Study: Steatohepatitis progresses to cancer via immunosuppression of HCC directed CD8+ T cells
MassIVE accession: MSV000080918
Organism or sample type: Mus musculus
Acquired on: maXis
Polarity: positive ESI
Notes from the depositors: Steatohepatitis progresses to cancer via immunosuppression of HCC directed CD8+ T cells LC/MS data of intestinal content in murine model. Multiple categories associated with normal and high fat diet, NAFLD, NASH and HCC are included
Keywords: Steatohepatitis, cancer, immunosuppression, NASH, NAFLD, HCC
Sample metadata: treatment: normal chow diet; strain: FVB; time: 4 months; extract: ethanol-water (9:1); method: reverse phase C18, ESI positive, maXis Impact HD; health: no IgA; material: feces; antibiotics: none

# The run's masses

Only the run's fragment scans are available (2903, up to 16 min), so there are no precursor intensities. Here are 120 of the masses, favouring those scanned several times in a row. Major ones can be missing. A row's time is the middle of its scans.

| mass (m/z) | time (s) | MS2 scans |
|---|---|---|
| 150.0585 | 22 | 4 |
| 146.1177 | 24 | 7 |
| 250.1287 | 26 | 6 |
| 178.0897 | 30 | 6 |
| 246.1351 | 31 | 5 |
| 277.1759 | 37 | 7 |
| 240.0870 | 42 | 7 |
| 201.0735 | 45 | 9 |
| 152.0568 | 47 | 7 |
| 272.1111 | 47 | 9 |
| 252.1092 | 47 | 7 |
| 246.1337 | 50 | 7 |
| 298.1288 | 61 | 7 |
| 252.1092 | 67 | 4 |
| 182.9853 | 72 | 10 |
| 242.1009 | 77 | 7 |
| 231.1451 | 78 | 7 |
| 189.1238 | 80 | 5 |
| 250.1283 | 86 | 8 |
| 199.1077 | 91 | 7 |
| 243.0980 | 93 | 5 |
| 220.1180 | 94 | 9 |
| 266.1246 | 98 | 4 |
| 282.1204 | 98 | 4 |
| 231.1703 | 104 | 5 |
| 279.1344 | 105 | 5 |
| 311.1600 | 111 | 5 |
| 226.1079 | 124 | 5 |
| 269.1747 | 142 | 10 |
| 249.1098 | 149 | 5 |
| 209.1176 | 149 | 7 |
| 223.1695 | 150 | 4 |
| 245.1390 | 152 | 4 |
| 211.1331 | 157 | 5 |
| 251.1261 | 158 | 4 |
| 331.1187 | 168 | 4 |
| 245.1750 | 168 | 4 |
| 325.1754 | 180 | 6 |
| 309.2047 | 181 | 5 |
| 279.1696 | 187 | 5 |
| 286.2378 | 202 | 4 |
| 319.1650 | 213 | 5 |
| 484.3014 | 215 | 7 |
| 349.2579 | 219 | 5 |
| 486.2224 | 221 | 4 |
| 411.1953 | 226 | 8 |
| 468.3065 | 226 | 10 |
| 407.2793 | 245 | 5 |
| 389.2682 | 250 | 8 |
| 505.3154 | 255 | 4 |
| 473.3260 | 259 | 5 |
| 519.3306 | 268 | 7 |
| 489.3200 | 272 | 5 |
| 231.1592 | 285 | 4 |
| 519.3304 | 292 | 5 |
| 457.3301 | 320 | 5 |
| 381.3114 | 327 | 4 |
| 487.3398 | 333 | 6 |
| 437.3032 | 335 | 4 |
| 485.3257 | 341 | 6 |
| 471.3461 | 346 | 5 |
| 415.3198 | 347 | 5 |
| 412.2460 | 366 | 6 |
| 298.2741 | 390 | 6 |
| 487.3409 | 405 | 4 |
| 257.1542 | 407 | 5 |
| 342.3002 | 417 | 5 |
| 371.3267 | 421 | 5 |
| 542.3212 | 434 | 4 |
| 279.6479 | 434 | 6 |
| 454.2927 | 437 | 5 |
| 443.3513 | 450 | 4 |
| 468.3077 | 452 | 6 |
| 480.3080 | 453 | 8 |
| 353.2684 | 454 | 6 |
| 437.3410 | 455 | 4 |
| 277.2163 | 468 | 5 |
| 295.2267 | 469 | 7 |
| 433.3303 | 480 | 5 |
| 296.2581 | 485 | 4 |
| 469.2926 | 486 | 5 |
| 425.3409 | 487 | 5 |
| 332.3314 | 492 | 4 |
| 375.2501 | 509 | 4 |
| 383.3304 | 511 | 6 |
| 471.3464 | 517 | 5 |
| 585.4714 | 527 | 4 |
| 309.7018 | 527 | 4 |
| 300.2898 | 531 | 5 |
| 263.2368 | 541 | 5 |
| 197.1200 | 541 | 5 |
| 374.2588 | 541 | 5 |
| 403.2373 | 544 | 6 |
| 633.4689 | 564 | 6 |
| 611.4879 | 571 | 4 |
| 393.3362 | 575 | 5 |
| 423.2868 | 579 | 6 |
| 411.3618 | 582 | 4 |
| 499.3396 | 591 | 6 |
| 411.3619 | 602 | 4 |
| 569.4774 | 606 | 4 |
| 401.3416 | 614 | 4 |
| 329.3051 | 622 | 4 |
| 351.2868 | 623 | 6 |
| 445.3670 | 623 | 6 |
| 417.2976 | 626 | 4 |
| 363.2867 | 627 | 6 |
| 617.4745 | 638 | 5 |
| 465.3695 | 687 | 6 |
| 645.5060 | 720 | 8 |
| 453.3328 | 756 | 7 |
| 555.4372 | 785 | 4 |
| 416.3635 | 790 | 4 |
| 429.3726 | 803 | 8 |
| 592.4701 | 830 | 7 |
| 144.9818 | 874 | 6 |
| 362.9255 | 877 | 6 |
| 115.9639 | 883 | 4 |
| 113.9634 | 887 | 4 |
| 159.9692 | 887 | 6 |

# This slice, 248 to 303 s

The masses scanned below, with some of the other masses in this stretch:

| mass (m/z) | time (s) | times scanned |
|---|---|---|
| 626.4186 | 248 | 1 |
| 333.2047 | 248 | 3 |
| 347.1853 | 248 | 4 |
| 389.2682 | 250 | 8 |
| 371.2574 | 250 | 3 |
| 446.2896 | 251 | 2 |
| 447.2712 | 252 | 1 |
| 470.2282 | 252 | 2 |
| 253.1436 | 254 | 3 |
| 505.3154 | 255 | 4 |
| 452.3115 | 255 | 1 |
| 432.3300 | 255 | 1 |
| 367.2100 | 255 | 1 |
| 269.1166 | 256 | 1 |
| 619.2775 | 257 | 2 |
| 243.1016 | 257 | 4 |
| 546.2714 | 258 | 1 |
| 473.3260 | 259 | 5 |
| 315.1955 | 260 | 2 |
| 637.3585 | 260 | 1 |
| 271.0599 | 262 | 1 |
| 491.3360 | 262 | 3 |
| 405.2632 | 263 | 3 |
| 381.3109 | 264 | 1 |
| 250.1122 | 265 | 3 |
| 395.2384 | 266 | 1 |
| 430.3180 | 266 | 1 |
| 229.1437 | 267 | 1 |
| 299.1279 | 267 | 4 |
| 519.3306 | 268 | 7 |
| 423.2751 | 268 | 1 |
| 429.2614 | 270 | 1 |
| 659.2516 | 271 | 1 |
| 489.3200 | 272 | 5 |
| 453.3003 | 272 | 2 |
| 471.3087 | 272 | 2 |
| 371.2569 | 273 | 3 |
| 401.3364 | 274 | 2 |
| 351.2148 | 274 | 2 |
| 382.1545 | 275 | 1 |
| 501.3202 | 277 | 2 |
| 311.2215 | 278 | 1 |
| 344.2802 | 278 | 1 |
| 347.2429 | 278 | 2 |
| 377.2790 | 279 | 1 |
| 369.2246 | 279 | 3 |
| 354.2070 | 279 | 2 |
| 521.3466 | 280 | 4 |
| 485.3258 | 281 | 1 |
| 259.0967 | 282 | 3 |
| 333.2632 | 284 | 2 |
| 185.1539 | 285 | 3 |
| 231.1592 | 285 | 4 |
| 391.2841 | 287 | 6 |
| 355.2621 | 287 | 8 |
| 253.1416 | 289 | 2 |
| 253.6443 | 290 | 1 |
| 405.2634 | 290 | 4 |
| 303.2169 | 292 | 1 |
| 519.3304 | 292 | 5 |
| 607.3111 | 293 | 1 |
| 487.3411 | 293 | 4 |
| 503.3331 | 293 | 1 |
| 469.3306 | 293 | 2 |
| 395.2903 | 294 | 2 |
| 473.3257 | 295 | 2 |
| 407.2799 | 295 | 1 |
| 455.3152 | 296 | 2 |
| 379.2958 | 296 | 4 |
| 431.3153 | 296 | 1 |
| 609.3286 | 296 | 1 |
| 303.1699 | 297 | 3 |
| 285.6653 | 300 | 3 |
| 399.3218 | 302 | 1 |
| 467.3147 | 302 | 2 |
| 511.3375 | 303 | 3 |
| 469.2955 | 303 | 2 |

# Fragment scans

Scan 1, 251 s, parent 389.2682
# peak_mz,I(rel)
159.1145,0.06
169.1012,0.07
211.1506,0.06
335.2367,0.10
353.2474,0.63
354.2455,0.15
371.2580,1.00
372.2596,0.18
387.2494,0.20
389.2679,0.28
The ion is C24H37O4+. Confidence 1.00. Class: Steroids and steroid derivatives.
Peak assignments: 169.1012: C13H13+ | 335.2367: C24H31O+ (3 H2O lost) | 353.2474: C24H33O2+ (2 H2O lost) | 371.2580: C24H35O3+ (H2O lost) | 389.2679: C24H37O4+ precursor
Possible structures (probability): 3beta-Hydroxy-11-oxo-5beta-chol-8-en-24-oic Acid, CC(CCC(=O)O)C1CCC2C3=C(C(=O)CC21C)C1(C)CCC(O)CC1CC3 as [M+H]+: 4% | 3,12-Diketocholanic acid, CC(CCC(=O)O)C1CCC2C3CCC4CC(=O)CCC4(C)C3CC(=O)C12C as [M+H]+: 4% | 3beta,7alpha,12alpha-Trihydroxychol-5-en-24-oic Acid, CC(CCC(=O)O)C1CCC2C3C(O)C=C4CC(O)CCC4(C)C3CC(O)C12C as [M+H-H2O]+: 3% | not listed: 89%

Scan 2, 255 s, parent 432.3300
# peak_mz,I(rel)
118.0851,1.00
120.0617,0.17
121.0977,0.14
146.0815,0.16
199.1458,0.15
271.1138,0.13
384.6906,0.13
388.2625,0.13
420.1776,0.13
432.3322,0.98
Small ions: 146.0815 C6H12NO3+, 121.0977 C4H13N2O2+.

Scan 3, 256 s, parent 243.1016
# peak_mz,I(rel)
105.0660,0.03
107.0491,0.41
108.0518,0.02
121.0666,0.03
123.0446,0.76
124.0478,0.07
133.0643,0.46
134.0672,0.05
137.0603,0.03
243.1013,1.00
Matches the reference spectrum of Equol. Formula C15H14O3, ion [M+H]+, structure Oc1ccc(C2COc3cc(O)ccc3C2)cc1. Belongs to Phenylpropanoids and polyketides > Isoflavonoids.
Peak assignments: 107.0491: C7H7O+ hydroxybenzyl | 123.0446: C7H7O2+ | 133.0643: C9H9O+ | 137.0603: C8H9O2+ | 243.1013: C15H15O3+ precursor

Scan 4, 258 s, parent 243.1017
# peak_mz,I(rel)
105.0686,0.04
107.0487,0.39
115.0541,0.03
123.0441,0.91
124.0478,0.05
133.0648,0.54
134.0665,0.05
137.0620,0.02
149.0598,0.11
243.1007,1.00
Equol, C15H14O3, [M+H]+, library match (level 2). SMILES Oc1ccc(C2COc3cc(O)ccc3C2)cc1. (Phenylpropanoids and polyketides > Isoflavonoids).
Peak assignments: 107.0487: C7H7O+ hydroxybenzyl | 123.0441: C7H7O2+ | 133.0648: C9H9O+ | 149.0598: C9H9O2+ (C6H6O lost) | 243.1007: C15H15O3+ precursor

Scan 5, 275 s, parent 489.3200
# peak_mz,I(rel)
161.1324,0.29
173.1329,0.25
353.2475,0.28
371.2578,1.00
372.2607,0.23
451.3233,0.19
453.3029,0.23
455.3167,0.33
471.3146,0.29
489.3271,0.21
The ion is C29H45O6+. Confidence 0.98.
Peak assignments: 161.1324: C12H17+ | 173.1329: C13H17+ | 353.2475: C24H33O2+ | 371.2578: C24H35O3+

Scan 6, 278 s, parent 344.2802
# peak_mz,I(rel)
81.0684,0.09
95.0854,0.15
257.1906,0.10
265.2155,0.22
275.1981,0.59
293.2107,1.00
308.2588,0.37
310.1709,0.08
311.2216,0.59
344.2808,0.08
Best ion formula, uncertain: C19H38NO4+. This scan alone may not settle the call. Some main peaks are unassigned, so the spectrum may be mixed.

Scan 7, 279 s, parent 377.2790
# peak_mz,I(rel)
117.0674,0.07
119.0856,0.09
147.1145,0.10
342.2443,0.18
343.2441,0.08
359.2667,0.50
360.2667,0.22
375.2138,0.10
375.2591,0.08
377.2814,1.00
The ion is C22H37N2O3+. This scan alone may not settle the call.

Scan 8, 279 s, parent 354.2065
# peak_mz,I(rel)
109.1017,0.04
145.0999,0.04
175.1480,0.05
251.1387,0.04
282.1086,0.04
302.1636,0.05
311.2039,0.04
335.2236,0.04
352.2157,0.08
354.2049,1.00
Best ion formula, uncertain: C22H28NO3+.

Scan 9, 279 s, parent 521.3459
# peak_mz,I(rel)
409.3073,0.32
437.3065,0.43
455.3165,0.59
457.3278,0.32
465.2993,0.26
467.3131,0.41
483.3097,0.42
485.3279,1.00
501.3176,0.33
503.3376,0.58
The ion is C30H49O7+. This scan alone may not settle the call.

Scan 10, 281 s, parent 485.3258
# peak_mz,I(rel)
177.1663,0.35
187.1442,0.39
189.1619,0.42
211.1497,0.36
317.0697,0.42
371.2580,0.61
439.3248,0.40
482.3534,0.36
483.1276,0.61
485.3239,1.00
Best ion formula, uncertain: C30H45O5+.

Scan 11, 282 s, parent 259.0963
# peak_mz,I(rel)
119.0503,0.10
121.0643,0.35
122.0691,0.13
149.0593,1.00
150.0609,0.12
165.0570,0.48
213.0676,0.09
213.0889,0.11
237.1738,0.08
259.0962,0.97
C15H15O4+; most likely C15H14O4 as [M+H]+. No structure assigned. This scan alone may not settle the call. Confidence 0.76.
Peak assignments: 121.0643: C8H9O+ | 149.0593: C9H9O2+ | 259.0962: C15H15O4+ precursor

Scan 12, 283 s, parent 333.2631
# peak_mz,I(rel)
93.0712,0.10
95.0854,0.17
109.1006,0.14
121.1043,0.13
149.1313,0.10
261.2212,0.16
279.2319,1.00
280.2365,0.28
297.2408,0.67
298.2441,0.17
C18H37O5+; most likely C18H36O5 as [M+H]+. No structure assigned. This scan alone may not settle the call. Confidence 0.70.
Peak assignments: 95.0854: C7H11+ | 109.1006: C8H13+ | 261.2212: C18H29O+ | 279.2319: C18H31O2+ (3 H2O lost)

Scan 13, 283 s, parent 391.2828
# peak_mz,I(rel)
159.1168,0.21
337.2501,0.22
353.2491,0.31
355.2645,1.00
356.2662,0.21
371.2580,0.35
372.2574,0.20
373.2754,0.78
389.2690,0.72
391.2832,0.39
The ion is C24H39O4+.

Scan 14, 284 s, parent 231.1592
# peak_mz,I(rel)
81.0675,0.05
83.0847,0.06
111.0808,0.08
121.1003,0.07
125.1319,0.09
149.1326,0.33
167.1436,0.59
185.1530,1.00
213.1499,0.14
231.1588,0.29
C12H23O4+; most likely C12H22O4 as [M+H]+. No structure assigned. Confidence 0.97.
Peak assignments: 83.0847: C6H11+ | 111.0808: C7H11O+ | 121.1003: C9H13+ | 125.1319: C9H17+ | 149.1326: C11H17+ | 167.1436: C11H19O+ (CH2O2 + H2O lost) | 185.1530: C11H21O2+ (CH2O2 lost) | 231.1588: C12H23O4+ precursor

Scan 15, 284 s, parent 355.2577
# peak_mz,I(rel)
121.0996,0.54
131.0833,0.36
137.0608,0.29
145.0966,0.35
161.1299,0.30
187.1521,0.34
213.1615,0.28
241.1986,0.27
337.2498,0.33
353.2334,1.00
Small ions: 145.0966 C6H13N2O2+.

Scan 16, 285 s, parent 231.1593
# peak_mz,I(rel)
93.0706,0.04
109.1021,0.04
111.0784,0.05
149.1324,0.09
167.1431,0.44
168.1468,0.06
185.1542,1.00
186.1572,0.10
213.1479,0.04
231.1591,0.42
C12H23O4+; most likely C12H22O4 as [M+H]+. No structure assigned. Confidence 0.99.
Peak assignments: 149.1324: C11H17+ | 167.1431: C11H19O+ (CH2O2 + H2O lost) | 185.1542: C11H21O2+ (CH2O2 lost) | 231.1591: C12H23O4+ precursor

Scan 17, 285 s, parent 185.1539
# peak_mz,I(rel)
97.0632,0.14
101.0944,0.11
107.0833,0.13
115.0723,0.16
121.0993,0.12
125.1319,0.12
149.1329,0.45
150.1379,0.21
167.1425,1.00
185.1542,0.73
[M+H]+ of C11H20O2; a weak lead is gamma-Undecalactone, CCCCCCCC1CCC(=O)O1 or something close to it. Confidence 0.57.
Peak assignments: 125.1319: C9H17+ (C2H4O2 lost) | 149.1329: C11H17+ (2 H2O lost) | 167.1425: C11H19O+ (H2O lost) | 185.1542: C11H21O2+ precursor

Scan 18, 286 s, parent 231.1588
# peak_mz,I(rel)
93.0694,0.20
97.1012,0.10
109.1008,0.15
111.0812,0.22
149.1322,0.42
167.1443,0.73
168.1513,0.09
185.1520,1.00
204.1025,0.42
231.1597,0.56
C12H23O4+; most likely C12H22O4 as [M+H]+. No structure assigned.

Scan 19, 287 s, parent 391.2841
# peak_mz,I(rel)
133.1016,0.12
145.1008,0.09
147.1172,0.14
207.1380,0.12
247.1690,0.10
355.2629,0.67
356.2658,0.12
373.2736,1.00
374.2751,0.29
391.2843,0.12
The ion is C24H39O4+. Confidence 1.00. Class: Steroids and steroid derivatives.
Peak assignments: 133.1016: C10H13+ | 145.1008: C11H13+ | 147.1172: C11H15+ | 207.1380: C13H19O2+ | 247.1690: C16H23O2+ | 355.2629: C24H35O2+ (2 H2O lost) | 373.2736: C24H37O3+ (H2O lost) | 391.2843: C24H39O4+ precursor

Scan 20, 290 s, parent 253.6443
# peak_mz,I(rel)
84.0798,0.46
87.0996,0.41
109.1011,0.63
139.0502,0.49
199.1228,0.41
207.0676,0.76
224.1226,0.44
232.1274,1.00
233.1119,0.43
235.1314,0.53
Unassigned.

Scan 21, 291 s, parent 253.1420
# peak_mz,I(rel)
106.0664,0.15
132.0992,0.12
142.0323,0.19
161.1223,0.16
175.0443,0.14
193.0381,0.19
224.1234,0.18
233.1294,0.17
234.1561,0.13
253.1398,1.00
Comes out with scan 14, and the two masses fit one molecule, C12H22O4, as [M+H]+ there and [M+Na]+ here. Without that clue: No confident match or formula.

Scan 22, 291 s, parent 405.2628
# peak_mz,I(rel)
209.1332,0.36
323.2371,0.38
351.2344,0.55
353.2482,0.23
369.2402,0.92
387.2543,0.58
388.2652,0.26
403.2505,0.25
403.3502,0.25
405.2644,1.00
C24H37O5+; most likely C24H36O5 as [M+H]+. No structure assigned.

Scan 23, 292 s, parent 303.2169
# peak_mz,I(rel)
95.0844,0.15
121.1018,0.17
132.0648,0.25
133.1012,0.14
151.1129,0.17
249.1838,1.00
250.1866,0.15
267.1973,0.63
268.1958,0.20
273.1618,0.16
C16H31O5+; most likely C16H30O5 as [M+H]+. No structure assigned.

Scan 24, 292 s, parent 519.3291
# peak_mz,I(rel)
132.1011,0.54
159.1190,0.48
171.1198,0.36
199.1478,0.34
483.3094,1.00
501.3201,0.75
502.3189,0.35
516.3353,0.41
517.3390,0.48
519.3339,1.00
Unknown.

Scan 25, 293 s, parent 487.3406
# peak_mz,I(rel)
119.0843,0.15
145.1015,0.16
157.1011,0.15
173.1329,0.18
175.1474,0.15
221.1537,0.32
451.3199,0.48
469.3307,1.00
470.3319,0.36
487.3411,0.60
The ion is C30H47O5+. Confidence 1.00.
Peak assignments: 145.1015: C11H13+ | 157.1011: C12H13+ | 173.1329: C13H17+ | 175.1474: C13H19+ | 221.1537: C14H21O2+ | 451.3199: C30H43O3+ (2 H2O lost) | 469.3307: C30H45O4+ (H2O lost) | 487.3411: C30H47O5+ precursor

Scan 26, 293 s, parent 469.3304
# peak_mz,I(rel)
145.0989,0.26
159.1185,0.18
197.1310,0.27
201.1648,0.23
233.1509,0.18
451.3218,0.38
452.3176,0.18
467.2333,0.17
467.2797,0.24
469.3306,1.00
The ion is C30H45O4+.

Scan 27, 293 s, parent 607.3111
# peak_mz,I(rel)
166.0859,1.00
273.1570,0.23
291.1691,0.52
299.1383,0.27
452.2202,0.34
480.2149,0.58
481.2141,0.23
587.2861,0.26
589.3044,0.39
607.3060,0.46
C33H43N4O7+; most likely C33H42N4O7 as [M+H]+. No structure assigned. Confidence 0.93. Class: Tetrapyrroles and derivatives.
Peak assignments: 166.0859: C9H12NO2+ | 299.1383: C17H19N2O3+ | 452.2202: C30H30NO3+ | 480.2149: C28H32O7+• | 607.3060: C33H43N4O7+ precursor

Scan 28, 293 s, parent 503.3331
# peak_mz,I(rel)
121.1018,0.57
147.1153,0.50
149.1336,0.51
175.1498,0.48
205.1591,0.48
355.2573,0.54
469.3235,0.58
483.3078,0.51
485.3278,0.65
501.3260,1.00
Best ion formula, uncertain: C28H48NaO6+. This scan alone may not settle the call.

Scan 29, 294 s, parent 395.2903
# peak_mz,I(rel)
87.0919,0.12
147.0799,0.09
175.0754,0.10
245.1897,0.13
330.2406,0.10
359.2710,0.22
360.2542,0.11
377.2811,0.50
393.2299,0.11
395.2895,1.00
C22H39N2O4+; most likely C22H38N2O4 as [M+H]+. No structure assigned. This scan alone may not settle the call. Confidence 0.74.
Peak assignments: 87.0919: C4H11N2+ | 147.0799: C10H11O+ | 175.0754: C11H11O2+ | 245.1897: C17H25O+ | 360.2542: C22H34NO3+ (H2O + NH3 lost) | 377.2811: C22H37N2O3+ (H2O lost) | 395.2895: C22H39N2O4+ precursor

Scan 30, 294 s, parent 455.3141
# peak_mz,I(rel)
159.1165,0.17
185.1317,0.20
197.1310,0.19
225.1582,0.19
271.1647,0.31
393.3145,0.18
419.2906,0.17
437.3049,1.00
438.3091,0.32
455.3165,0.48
The ion is C29H43O4+. This scan alone may not settle the call. Confidence 0.95.
Peak assignments: 159.1165: C12H15+ | 185.1317: C14H17+ | 393.3145: C28H41O+ (CH2O3 lost) | 437.3049: C29H41O3+ (H2O lost) | 455.3165: C29H43O4+ precursor

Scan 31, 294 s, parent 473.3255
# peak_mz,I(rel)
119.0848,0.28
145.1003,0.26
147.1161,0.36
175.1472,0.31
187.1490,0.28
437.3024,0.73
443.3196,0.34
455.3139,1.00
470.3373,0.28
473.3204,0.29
Best ion formula, uncertain: C29H45O5+.

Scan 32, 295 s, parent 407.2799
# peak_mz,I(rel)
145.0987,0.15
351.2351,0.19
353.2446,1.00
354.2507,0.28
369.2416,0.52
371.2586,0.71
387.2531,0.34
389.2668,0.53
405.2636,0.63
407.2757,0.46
The ion is C24H39O5+.

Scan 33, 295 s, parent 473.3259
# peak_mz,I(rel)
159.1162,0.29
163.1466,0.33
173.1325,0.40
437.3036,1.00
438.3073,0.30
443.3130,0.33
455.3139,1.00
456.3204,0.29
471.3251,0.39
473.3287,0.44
C29H45O5+; most likely C29H44O5 as [M+H]+. No structure assigned. Confidence 0.81.
Peak assignments: 159.1162: C12H15+ | 173.1325: C13H17+ | 437.3036: C29H41O3+ (2 H2O lost) | 455.3139: C29H43O4+ (H2O lost)

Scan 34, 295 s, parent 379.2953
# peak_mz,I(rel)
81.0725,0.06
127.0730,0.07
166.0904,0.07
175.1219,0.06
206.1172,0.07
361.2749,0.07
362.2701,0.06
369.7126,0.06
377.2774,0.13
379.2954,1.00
Best ion formula, uncertain: C22H39N2O3+.

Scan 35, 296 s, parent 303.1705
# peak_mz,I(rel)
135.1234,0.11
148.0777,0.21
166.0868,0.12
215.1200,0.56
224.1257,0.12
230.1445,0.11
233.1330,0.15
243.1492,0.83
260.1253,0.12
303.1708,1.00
Best ion formula, uncertain: C17H23N2O3+.

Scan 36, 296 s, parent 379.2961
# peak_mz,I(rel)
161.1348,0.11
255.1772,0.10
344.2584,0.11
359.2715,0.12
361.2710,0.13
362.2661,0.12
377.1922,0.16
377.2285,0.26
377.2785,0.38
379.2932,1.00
Best ion formula, uncertain: C22H39N2O3+. This scan alone may not settle the call.

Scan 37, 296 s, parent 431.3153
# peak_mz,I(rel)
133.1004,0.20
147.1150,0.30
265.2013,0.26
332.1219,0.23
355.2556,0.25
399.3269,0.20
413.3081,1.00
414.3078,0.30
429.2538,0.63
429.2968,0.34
Best ion formula, uncertain: C27H43O4+. Some main peaks are unassigned, so the spectrum may be mixed.

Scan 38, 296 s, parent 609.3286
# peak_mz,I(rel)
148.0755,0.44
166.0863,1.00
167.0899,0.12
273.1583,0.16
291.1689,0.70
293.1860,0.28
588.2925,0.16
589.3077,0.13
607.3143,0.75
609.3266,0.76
C33H45N4O7+; most likely C33H44N4O7 as [M+H]+. No structure assigned. Confidence 0.78. Class: Tetrapyrroles and derivatives. This scan alone may not settle the call.
Peak assignments: 148.0755: C9H10NO+ | 166.0863: C9H12NO2+ | 293.1860: C16H25N2O3+ | 609.3266: C33H45N4O7+ precursor
Possible structures for C33H44N4O7 [M+H]+ (probability): CCC1=C(C)C(Cc2[nH]c(Cc3[nH]c(CC4NC(=O)C(C)=C4CCO)c(C)c3CCC(=O)O)c(CCC(=O)O)c2C)NC1=O: 22% | CC=C1C(=O)NC(Cc2[nH]c(Cc3[nH]c(=CC4NC(=O)C(C)C4CC)c(=CO)c3CCC(=O)O)c(CCC(=O)O)c2C)C1C: 3% | CCC1C(=O)NC(Cc2[nH]c(Cc3[nH]c(C=C4NC(=O)C(C)C4CC)c(C)c3CCC(=O)O)c(CCC(=O)O)c2C)C1=CO: 3% | not listed: 72%

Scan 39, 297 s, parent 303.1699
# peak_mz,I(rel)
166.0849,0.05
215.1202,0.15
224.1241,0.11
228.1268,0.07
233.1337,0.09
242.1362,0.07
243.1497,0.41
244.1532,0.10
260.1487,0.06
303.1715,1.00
The ion is C17H23N2O3+. This scan alone may not settle the call.

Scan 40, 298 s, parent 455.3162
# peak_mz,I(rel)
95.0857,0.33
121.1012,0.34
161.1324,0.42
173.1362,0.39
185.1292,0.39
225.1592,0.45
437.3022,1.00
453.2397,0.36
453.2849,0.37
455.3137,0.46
Comes out with scan 33, and the two masses fit one molecule, C29H44O5, as [M+H]+ there and [M+H-H2O]+ here. That would make the ion C29H43O4+.

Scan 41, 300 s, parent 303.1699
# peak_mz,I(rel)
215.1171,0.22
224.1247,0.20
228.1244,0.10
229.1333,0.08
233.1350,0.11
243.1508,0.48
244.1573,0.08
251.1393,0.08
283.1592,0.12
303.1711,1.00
Best ion formula, uncertain: C17H23N2O3+. This scan alone may not settle the call.

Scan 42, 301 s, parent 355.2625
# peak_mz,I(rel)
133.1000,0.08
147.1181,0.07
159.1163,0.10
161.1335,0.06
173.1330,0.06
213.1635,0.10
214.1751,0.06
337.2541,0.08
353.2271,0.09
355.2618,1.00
The ion is C24H35O2+.

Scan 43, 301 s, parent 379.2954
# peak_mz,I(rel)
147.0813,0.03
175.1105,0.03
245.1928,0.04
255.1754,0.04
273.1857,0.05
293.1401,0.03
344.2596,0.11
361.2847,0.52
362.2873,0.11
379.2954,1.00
Best ion formula, uncertain: C22H39N2O3+. This scan alone may not settle the call. Confidence 0.86.
Peak assignments: 147.0813: C10H11O+ | 361.2847: C22H37N2O2+ (H2O lost) | 379.2954: C22H39N2O3+ precursor

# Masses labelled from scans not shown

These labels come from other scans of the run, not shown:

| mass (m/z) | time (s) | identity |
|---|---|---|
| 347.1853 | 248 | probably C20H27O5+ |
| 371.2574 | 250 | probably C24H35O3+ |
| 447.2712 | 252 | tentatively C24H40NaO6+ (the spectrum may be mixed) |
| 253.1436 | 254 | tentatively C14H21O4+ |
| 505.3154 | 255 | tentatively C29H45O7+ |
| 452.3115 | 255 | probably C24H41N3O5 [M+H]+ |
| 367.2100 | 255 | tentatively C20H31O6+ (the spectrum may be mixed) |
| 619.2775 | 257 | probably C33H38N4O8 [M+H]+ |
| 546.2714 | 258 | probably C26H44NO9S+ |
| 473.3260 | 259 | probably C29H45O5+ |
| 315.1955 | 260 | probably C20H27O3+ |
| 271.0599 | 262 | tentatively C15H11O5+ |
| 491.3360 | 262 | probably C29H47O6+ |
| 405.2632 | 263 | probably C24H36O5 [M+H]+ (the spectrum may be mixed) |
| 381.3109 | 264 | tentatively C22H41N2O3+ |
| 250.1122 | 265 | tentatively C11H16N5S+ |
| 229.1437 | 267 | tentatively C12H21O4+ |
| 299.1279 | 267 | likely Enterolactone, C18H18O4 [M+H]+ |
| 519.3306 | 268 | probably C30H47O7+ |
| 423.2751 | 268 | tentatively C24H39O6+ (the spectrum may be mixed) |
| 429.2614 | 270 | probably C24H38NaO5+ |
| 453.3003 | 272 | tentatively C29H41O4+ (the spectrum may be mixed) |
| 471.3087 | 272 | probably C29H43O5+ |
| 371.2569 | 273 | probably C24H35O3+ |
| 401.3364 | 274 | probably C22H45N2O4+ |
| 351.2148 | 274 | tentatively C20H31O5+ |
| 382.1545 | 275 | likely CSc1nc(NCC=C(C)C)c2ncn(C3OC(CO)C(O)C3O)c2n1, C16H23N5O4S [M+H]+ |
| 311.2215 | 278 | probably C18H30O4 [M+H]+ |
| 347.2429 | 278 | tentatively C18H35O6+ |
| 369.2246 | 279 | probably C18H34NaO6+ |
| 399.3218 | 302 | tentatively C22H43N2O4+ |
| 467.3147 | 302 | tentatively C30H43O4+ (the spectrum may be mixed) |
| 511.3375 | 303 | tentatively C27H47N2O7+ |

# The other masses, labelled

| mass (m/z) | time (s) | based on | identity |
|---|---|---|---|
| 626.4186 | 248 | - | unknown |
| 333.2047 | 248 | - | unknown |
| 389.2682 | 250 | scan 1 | C24H37O4+ |
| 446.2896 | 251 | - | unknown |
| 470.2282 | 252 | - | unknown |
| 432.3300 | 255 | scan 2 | unknown |
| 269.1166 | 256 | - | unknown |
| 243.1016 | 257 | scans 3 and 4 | putatively Equol, C15H14O3 [M+H]+ |
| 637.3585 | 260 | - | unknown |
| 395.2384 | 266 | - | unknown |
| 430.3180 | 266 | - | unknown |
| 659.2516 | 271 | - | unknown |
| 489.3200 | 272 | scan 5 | C29H45O6+ |
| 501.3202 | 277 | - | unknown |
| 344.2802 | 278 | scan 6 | tentatively C19H38NO4+ (the spectrum may be mixed) |
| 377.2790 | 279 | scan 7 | probably C22H37N2O3+ |
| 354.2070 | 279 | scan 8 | tentatively C22H28NO3+ |
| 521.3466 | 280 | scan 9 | probably C30H49O7+ |
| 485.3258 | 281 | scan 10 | tentatively C30H45O5+ |
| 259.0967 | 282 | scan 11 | probably C15H14O4 [M+H]+ |
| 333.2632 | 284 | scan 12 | probably C18H36O5 [M+H]+ |
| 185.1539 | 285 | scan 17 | tentatively gamma-Undecalactone or an isomer, C11H20O2 [M+H]+ |
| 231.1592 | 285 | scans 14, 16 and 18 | probably C12H22O4 [M+H]+ |
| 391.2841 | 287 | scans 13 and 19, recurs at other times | probably C24H39O4+ (perhaps background, or a peak's tail) |
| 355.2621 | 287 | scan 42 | probably C24H35O2+ |
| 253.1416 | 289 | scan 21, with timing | probably [M+Na]+ of the molecule that gives 231.1592 (C12H22O4) |
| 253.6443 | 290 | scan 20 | unknown |
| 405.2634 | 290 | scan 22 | probably C24H36O5 [M+H]+ |
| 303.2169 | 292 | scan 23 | probably C16H30O5 [M+H]+ |
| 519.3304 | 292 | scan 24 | unknown |
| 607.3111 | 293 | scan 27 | probably C33H42N4O7 [M+H]+ |
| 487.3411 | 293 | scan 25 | C30H47O5+ |
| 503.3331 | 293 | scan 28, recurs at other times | tentatively C28H48NaO6+ (perhaps background, or a peak's tail) |
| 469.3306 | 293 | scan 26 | probably C30H45O4+ |
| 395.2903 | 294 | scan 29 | probably C22H38N2O4 [M+H]+ |
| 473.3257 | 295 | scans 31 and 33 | probably C29H44O5 [M+H]+ |
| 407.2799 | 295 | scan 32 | probably C24H39O5+ |
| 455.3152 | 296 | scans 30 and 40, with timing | probably [M+H-H2O]+ of the molecule that gives 473.3257 (C29H44O5) |
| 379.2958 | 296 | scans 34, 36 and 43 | tentatively C22H39N2O3+ |
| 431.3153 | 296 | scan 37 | tentatively C27H43O4+ (the spectrum may be mixed) |
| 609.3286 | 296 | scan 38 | probably C33H44N4O7 [M+H]+ |
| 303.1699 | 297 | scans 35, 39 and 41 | tentatively C17H23N2O3+ |
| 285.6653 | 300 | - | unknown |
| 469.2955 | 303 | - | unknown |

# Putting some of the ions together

- At 285 s, 2 masses probably come from one molecule, C12H22O4: 231.1592 [M+H]+ and 253.1416 [M+Na]+.
- At 295 s, 2 masses probably come from one molecule, C29H44O5: 473.3257 [M+H]+ and 455.3152 [M+H-H2O]+.